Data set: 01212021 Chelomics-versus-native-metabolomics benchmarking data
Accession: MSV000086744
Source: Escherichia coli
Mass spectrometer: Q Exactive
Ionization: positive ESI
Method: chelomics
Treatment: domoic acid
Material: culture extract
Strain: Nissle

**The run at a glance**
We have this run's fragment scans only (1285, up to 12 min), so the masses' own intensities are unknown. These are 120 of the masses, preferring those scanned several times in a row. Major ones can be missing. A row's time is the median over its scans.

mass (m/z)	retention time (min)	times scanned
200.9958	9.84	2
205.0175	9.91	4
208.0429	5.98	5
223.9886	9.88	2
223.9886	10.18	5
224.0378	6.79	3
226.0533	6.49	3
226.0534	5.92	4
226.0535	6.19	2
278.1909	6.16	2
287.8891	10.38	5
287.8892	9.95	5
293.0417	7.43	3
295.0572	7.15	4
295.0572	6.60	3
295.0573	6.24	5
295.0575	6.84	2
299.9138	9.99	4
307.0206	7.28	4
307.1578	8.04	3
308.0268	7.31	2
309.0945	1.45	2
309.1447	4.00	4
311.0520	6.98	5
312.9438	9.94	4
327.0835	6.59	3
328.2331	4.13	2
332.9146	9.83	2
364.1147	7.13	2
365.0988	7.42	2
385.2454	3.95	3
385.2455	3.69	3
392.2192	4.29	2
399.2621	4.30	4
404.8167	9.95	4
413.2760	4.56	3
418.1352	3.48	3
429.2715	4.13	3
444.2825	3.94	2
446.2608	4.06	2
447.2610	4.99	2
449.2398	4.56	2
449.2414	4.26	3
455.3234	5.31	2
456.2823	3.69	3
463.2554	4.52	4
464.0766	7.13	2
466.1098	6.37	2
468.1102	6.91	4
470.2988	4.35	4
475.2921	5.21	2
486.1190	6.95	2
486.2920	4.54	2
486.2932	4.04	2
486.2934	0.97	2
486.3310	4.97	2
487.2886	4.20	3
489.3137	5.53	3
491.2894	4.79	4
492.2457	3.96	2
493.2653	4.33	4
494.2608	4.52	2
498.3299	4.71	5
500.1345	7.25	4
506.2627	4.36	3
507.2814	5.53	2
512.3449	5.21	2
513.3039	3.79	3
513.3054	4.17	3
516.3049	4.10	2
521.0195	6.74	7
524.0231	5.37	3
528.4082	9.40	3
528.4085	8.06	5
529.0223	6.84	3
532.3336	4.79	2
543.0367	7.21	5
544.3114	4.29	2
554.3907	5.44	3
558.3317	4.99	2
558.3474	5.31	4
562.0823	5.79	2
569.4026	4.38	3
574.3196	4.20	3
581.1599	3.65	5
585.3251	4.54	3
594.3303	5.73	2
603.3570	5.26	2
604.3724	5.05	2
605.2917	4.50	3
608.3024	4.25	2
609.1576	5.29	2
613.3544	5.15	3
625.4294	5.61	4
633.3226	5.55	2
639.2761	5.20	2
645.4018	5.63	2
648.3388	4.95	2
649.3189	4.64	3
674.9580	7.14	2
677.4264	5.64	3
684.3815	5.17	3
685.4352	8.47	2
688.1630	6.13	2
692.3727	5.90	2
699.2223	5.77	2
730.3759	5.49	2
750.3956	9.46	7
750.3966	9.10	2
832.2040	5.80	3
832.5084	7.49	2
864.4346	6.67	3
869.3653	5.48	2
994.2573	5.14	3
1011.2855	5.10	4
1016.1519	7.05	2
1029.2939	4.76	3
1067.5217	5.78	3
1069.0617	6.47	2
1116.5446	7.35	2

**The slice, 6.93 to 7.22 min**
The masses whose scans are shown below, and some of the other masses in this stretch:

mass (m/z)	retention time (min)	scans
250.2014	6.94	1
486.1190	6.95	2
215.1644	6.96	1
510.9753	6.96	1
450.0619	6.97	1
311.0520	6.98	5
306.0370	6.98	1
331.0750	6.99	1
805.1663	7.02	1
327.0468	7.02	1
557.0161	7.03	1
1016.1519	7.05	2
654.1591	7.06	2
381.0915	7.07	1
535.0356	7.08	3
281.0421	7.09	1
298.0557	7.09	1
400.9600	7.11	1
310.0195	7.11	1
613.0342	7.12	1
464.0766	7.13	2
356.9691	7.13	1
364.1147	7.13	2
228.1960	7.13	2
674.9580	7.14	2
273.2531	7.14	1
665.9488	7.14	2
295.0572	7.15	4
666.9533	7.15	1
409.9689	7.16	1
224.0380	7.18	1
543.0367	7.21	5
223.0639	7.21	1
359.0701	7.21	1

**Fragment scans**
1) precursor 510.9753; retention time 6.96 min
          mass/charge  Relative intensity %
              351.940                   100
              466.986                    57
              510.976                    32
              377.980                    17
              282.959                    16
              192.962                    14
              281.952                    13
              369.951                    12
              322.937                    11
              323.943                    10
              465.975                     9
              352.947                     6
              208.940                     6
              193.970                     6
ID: Reads as inorganic or metal-containing ion. (p = 0.80)

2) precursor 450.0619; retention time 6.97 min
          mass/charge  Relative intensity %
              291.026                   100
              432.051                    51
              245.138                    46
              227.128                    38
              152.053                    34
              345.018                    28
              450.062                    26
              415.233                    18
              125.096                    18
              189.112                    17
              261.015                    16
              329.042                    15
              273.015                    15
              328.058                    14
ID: Losses from the precursor: H2O to 432.051. Small ions: 125.096 C8H13O+. Tentative formulas, best first: C17H21ClNO9S+, score 0.12.

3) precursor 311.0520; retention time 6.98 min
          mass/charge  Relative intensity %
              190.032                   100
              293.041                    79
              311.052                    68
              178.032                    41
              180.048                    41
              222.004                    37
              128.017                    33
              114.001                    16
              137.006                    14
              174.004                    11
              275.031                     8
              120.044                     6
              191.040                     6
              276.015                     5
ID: [M+H]+ of C13H14N2O3S2; best candidate, uncertain: O=C(O)C1CSC(C2CSC(c3ccccc3O)=N2)N1. (p = 0.69).
Ranked candidates for C13H14N2O3S2 [M+H]+:
- 0.69 O=C(O)C1CSC(C2CSC(c3ccccc3O)=N2)N1
- 0.31 none of these
Peak assignments:
- 311.052 C13H15N2O3S2+ precursor
- 293.041 C13H13N2O2S2+ (loss of H2O)
- 276.015 C13H10NO2S2+ (loss of H2O + NH3)
- 275.031 C13H11N2OS2+ (loss of 2 H2O)
- 222.004 C10H8NOS2+ (loss of C3H7NO2)
- 190.032 C10H8NOS+ (loss of C3H7NO2S)
- 180.048 C9H10NOS+ (loss of C4H5NO2S)
- 178.032 C9H8NOS+ (loss of C4H7NO2S)
- 174.004 C6H8NOS2+ (loss of C7H7NO2)
- 137.006 C7H5OS+ (loss of C6H10N2O2S)
- 128.017 C5H6NOS+ (loss of C8H9NO2S)
- 120.044 C7H6NO+ (loss of C6H9NO2S2)
- 114.001 C4H4NOS+ (loss of C9H11NO2S)

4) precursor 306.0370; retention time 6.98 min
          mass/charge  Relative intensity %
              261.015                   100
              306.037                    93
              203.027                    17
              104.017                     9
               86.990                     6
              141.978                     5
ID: C13H12N3O2S2+; most likely C13H11N3O2S2 as [M+H]+. No structure assigned. (p = 0.94). Class: Carboxylic acids and derivatives.
Peak assignments:
- 306.037 C13H12N3O2S2+ precursor
- 261.015 C12H9N2OS2+ (loss of CH3NO)
- 203.027 C10H7N2OS+ (loss of C3H5NOS)
- 141.978 C5H4NS2+ (loss of C8H8N2O2)
- 104.017 C3H6NOS+
- 86.990 C3H3OS+

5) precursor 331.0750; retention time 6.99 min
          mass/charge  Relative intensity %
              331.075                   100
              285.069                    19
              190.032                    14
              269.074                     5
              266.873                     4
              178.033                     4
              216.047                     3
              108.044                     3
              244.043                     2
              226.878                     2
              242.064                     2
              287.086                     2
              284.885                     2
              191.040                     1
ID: C16H15N2O4S+; most likely C16H14N2O4S as [M+H]+. No structure assigned. (p = 0.86).
Peak assignments:
- 331.075 C16H15N2O4S+ precursor
- 287.086 C15H15N2O2S+ (loss of CO2)
- 285.069 C15H13N2O2S+ (loss of CH2O2)
- 269.074 C15H13N2OS+ (loss of CH2O3)
- 244.043 C13H10NO2S+ (loss of C3H5NO2)
- 242.064 C14H12NOS+ (loss of C2H3NO3)
- 216.047 C12H10NOS+ (loss of C4H5NO3)
- 190.032 C10H8NOS+ (loss of C6H7NO3)
- 178.033 C9H8NOS+ (loss of C7H7NO3)
- 108.044 C6H6NO+

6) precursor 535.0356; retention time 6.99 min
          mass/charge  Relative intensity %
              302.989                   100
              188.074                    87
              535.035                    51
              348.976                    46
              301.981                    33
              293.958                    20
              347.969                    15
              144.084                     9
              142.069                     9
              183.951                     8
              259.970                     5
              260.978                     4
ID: Reads as inorganic or metal-containing ion. A better scan would help confirm this. (p = 0.78)

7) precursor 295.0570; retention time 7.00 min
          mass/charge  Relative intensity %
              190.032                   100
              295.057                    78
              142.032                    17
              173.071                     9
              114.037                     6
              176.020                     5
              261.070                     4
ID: C13H15N2O2S2+; most likely C13H14N2O2S2 as [M+H]+. No structure assigned. (p = 0.95).
Ranked candidates for C13H14N2O2S2 [M+H]+:
- 0.20 O=CC1CSC(C2CSC(c3ccccc3O)=N2)N1 (in silico)
- 0.80 none of these
Peak assignments:
- 295.057 C13H15N2O2S2+ precursor
- 261.070 C13H13N2O2S+ (loss of H2S)
- 190.032 C10H8NOS+ (loss of C3H7NOS)
- 176.020 C6H10NOS2+ (loss of C7H5NO)
- 173.071 C10H9N2O+ (loss of C3H6OS2)
- 142.032 C6H8NOS+ (loss of C7H7NOS)
- 114.037 C5H8NS+ (loss of C8H7NO2S)

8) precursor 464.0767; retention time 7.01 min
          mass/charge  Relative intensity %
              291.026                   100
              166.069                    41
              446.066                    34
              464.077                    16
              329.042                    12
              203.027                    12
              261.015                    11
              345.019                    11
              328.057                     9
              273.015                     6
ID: Ion formula probably C20H22N3O4S3+. (p = 0.76).
Peak assignments:
- 464.077 C20H22N3O4S3+ precursor
- 446.066 C20H20N3O3S3+ (loss of H2O)
- 345.019 C16H13N2OS3+ (loss of C4H9NO3)
- 329.042 C16H13N2O2S2+ (loss of C4H9NO2S)
- 328.057 C16H14N3OS2+ (loss of C4H8O3S)
- 291.026 C13H11N2O2S2+ (loss of C7H11NO2S)
- 273.015 C13H9N2OS2+ (loss of C7H13NO3S)
- 261.015 C12H9N2OS2+
- 203.027 C10H7N2OS+
- 166.069 C9H12NS+

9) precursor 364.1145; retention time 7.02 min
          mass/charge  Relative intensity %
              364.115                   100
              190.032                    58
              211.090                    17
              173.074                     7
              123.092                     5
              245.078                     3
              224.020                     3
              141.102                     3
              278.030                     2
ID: C17H22N3O2S2+; most likely C17H21N3O2S2 as [M+H]+. No structure assigned. (p = 0.85).
Peak assignments:
- 364.115 C17H22N3O2S2+ precursor
- 278.030 C13H12NO2S2+ (loss of C4H10N2)
- 245.078 C10H17N2OS2+ (loss of C7H5NO)
- 224.020 C10H10NOS2+ (loss of C7H12N2O)
- 211.090 C10H15N2OS+ (loss of C7H7NOS)
- 190.032 C10H8NOS+ (loss of C7H14N2OS)
- 173.074 C7H13N2OS+ (loss of C10H9NOS)
- 141.102 C7H13N2O+
- 123.092 C7H11N2+

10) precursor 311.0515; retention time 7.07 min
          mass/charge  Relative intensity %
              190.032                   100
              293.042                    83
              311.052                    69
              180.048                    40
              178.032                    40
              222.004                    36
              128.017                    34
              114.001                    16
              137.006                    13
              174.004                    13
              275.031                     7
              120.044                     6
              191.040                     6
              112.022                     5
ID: [M+H]+ of C13H14N2O3S2; best candidate, uncertain: O=C(O)C1CSC(C2CSC(c3ccccc3O)=N2)N1. (p = 0.69).
Ranked candidates for C13H14N2O3S2 [M+H]+:
- 0.69 O=C(O)C1CSC(C2CSC(c3ccccc3O)=N2)N1
- 0.31 none of these
Peak assignments:
- 311.052 C13H15N2O3S2+ precursor
- 293.042 C13H13N2O2S2+ (loss of H2O)
- 275.031 C13H11N2OS2+ (loss of 2 H2O)
- 222.004 C10H8NOS2+ (loss of C3H7NO2)
- 190.032 C10H8NOS+ (loss of C3H7NO2S)
- 180.048 C9H10NOS+ (loss of C4H5NO2S)
- 178.032 C9H8NOS+ (loss of C4H7NO2S)
- 174.004 C6H8NOS2+ (loss of C7H7NO2)
- 137.006 C7H5OS+ (loss of C6H10N2O2S)
- 128.017 C5H6NOS+ (loss of C8H9NO2S)
- 120.044 C7H6NO+ (loss of C6H9NO2S2)
- 114.001 C4H4NOS+ (loss of C9H11NO2S)
- 112.022 C5H6NS+ (loss of C8H9NO3S)

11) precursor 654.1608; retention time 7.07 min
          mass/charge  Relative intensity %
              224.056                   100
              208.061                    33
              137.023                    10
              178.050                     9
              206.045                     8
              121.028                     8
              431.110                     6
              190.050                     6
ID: C30H28N3O14+; most likely C30H27N3O14 as [M+H]+. No structure assigned. (p = 0.88).
Peak assignments:
- 431.110 C20H19N2O9+
- 224.056 C10H10NO5+
- 208.061 C10H10NO4+
- 206.045 C10H8NO4+
- 190.050 C10H8NO3+
- 178.050 C9H8NO3+
- 137.023 C7H5O3+
- 121.028 C7H5O2+

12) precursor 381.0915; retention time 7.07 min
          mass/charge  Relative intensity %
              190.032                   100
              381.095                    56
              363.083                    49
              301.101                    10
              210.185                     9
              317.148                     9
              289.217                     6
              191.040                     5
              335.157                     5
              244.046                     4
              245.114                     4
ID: Ion formula probably C17H21N2O4S2+. (p = 0.60).
Peak assignments:
- 381.095 C17H21N2O4S2+ precursor
- 363.083 C17H19N2O3S2+ (loss of H2O)
- 301.101 C16H17N2O2S+ (loss of CH4O2S)
- 244.046 C10H14NO2S2+ (loss of C7H7NO2)
- 190.032 C10H8NOS+ (loss of C7H13NO3S)

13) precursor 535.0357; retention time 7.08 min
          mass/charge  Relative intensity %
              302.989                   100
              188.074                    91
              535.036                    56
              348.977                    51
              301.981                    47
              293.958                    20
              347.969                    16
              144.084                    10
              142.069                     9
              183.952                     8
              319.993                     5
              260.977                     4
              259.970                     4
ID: Reads as inorganic or metal-containing ion. A better scan would help confirm this. (p = 0.78)

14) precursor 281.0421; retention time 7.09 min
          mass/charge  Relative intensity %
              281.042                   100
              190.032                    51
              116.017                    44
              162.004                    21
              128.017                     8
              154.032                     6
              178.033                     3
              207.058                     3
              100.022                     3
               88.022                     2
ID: C12H13N2O2S2+; most likely C12H12N2O2S2 as [M+H]+. No structure assigned. (p = 0.97).
Peak assignments:
- 281.042 C12H13N2O2S2+ precursor
- 207.058 C10H11N2OS+ (loss of C2H2OS)
- 190.032 C10H8NOS+ (loss of C2H5NOS)
- 178.033 C9H8NOS+ (loss of C3H5NOS)
- 162.004 C5H8NOS2+ (loss of C7H5NO)
- 154.032 C7H8NOS+ (loss of C5H5NOS)
- 128.017 C5H6NOS+ (loss of C7H7NOS)
- 116.017 C4H6NOS+ (loss of C8H7NOS)
- 100.022 C4H6NS+ (loss of C8H7NO2S)
- 88.022 C3H6NS+ (loss of C9H7NO2S)

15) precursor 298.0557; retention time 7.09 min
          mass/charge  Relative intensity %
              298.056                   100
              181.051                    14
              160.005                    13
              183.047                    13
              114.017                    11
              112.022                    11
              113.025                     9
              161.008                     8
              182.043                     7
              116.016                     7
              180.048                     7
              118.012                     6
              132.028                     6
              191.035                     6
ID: No annotation.

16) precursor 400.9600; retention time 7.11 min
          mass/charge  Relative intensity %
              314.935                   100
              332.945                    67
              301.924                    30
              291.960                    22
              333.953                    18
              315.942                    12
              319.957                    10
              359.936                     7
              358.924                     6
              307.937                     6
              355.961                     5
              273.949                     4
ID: Reads as inorganic or metal-containing ion. (p = 0.80)

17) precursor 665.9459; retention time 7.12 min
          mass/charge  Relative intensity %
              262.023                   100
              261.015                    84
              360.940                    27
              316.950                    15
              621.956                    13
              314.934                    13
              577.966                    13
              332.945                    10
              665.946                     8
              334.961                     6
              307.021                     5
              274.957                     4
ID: Reads as inorganic or metal-containing ion. (p = 0.80)

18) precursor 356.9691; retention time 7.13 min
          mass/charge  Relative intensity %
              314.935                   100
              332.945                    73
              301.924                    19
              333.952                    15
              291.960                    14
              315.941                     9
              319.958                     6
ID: Reads as inorganic or metal-containing ion. (p = 0.80)

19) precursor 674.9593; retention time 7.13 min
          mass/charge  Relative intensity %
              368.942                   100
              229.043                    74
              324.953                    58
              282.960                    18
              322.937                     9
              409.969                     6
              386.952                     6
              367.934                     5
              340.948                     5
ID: Reads as inorganic or metal-containing ion. (p = 0.80)

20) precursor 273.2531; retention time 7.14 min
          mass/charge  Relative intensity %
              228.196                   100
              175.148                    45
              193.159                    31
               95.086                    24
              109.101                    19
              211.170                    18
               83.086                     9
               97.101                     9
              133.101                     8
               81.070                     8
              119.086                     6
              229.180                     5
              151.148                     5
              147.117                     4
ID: Losses from the precursor: C2H7N to 228.196. Small ions: 97.101 C7H13+, 83.086 C6H11+.

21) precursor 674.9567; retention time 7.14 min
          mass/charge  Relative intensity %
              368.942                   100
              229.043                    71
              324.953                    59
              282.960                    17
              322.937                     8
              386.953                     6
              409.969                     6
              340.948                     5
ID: Reads as inorganic or metal-containing ion. (p = 0.80)

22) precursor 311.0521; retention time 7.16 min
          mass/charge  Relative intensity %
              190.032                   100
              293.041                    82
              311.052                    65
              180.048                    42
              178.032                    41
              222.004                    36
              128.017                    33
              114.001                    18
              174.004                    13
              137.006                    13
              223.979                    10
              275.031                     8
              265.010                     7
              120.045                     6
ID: [M+H]+ of C13H14N2O3S2; best candidate, uncertain: O=C(O)C1CSC(C2CSC(c3ccccc3O)=N2)N1. (p = 0.69).
Ranked candidates for C13H14N2O3S2 [M+H]+:
- 0.69 O=C(O)C1CSC(C2CSC(c3ccccc3O)=N2)N1
- 0.31 none of these
Peak assignments:
- 311.052 C13H15N2O3S2+ precursor
- 293.041 C13H13N2O2S2+ (loss of H2O)
- 275.031 C13H11N2OS2+ (loss of 2 H2O)
- 265.010 C11H9N2O2S2+ (loss of C2H6O)
- 222.004 C10H8NOS2+ (loss of C3H7NO2)
- 190.032 C10H8NOS+ (loss of C3H7NO2S)
- 180.048 C9H10NOS+ (loss of C4H5NO2S)
- 178.032 C9H8NOS+ (loss of C4H7NO2S)
- 174.004 C6H8NOS2+ (loss of C7H7NO2)
- 137.006 C7H5OS+ (loss of C6H10N2O2S)
- 128.017 C5H6NOS+ (loss of C8H9NO2S)
- 120.045 C7H6NO+ (loss of C6H9NO2S2)
- 114.001 C4H4NOS+ (loss of C9H11NO2S)

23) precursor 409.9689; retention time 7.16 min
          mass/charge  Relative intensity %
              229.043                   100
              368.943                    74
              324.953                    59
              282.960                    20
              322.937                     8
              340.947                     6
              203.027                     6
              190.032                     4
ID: Reads as inorganic or metal-containing ion. (p = 0.80)

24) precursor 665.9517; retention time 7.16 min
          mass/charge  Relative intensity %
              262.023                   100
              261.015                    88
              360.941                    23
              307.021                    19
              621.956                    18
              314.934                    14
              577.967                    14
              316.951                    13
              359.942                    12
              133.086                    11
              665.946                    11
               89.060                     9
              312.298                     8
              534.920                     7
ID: Small ions: 133.086 C6H13O3+, 89.060 C4H9O2+.

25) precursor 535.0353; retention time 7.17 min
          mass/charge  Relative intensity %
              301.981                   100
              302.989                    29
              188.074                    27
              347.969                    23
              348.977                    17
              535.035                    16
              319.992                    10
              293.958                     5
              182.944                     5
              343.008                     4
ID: Reads as inorganic or metal-containing ion. (p = 0.80)

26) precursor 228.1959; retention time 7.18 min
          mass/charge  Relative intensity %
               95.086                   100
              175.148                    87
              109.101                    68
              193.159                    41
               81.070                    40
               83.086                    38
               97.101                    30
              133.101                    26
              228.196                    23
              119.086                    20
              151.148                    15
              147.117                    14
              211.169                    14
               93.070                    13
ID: The ion is C13H26NO2+. (p = 1.00). Class: Fatty Acyls.
Peak assignments:
- 228.196 C13H26NO2+ precursor
- 211.169 C13H23O2+ (loss of NH3)
- 193.159 C13H21O+ (loss of H2O + NH3)
- 175.148 C13H19+ (loss of 2 H2O + NH3)
- 151.148 C11H19+ (loss of C2H7NO2)
- 147.117 C11H15+
- 133.101 C10H13+
- 119.086 C9H11+
- 109.101 C8H13+ (loss of C5H13NO2)
- 97.101 C7H13+ (loss of C6H13NO2)
- 95.086 C7H11+ (loss of C6H15NO2)
- 93.070 C7H9+
- 83.086 C6H11+ (loss of C7H15NO2)
- 81.070 C6H9+ (loss of C7H17NO2)

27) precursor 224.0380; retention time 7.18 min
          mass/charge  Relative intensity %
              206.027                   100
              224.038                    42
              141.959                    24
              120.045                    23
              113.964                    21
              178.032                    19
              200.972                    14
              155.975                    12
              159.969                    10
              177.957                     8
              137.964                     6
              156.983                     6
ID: [M+H]+ of C10H9NO3S; best candidate, uncertain: Dihydroaeruginoic acid, O=C(O)C1CSC(c2ccccc2O)=N1. (p = 0.65).
Ranked candidates for C10H9NO3S [M+H]+:
- 0.65 Dihydroaeruginoic acid, O=C(O)C1CSC(c2ccccc2O)=N1
- 0.35 none of these
Peak assignments:
- 224.038 C10H10NO3S+ precursor
- 206.027 C10H8NO2S+ (loss of H2O)
- 178.032 C9H8NOS+ (loss of CH2O2)
- 141.959 C4NO3S+ (loss of C6H10)
- 120.045 C7H6NO+ (loss of C3H4O2S)
- 113.964 C3NO2S+ (loss of C7H10O)

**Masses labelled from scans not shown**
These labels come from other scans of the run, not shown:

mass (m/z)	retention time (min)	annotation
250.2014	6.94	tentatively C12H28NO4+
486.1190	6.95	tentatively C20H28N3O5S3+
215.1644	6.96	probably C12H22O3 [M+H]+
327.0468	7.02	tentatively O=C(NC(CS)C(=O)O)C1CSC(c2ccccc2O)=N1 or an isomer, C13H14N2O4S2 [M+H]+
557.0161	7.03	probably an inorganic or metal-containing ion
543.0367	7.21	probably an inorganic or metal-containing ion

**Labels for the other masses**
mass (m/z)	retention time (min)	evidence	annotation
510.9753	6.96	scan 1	probably an inorganic or metal-containing ion
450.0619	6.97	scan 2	unlabelled
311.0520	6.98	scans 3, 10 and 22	tentatively O=C(O)C1CSC(C2CSC(c3ccccc3O)=N2)N1, C13H14N2O3S2 [M+H]+
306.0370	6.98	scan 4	probably C13H11N3O2S2 [M+H]+
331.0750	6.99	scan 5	probably C16H14N2O4S [M+H]+
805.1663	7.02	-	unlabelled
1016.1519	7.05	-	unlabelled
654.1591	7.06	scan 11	probably C30H27N3O14 [M+H]+
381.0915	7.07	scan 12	tentatively C17H21N2O4S2+
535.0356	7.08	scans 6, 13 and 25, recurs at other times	probably an inorganic or metal-containing ion (perhaps background, or a peak's tail)
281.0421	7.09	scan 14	probably C12H12N2O2S2 [M+H]+
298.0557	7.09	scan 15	unlabelled
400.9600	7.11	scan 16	probably an inorganic or metal-containing ion
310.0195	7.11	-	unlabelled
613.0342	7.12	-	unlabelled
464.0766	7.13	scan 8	tentatively C20H22N3O4S3+
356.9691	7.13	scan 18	probably an inorganic or metal-containing ion
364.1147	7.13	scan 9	probably C17H21N3O2S2 [M+H]+
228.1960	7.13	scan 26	C13H26NO2+
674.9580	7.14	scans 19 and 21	probably an inorganic or metal-containing ion
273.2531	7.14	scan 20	unlabelled
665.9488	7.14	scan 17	probably an inorganic or metal-containing ion
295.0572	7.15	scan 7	probably C13H14N2O2S2 [M+H]+
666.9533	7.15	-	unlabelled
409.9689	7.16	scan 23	probably an inorganic or metal-containing ion
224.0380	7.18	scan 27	tentatively Dihydroaeruginoic acid, C10H9NO3S [M+H]+
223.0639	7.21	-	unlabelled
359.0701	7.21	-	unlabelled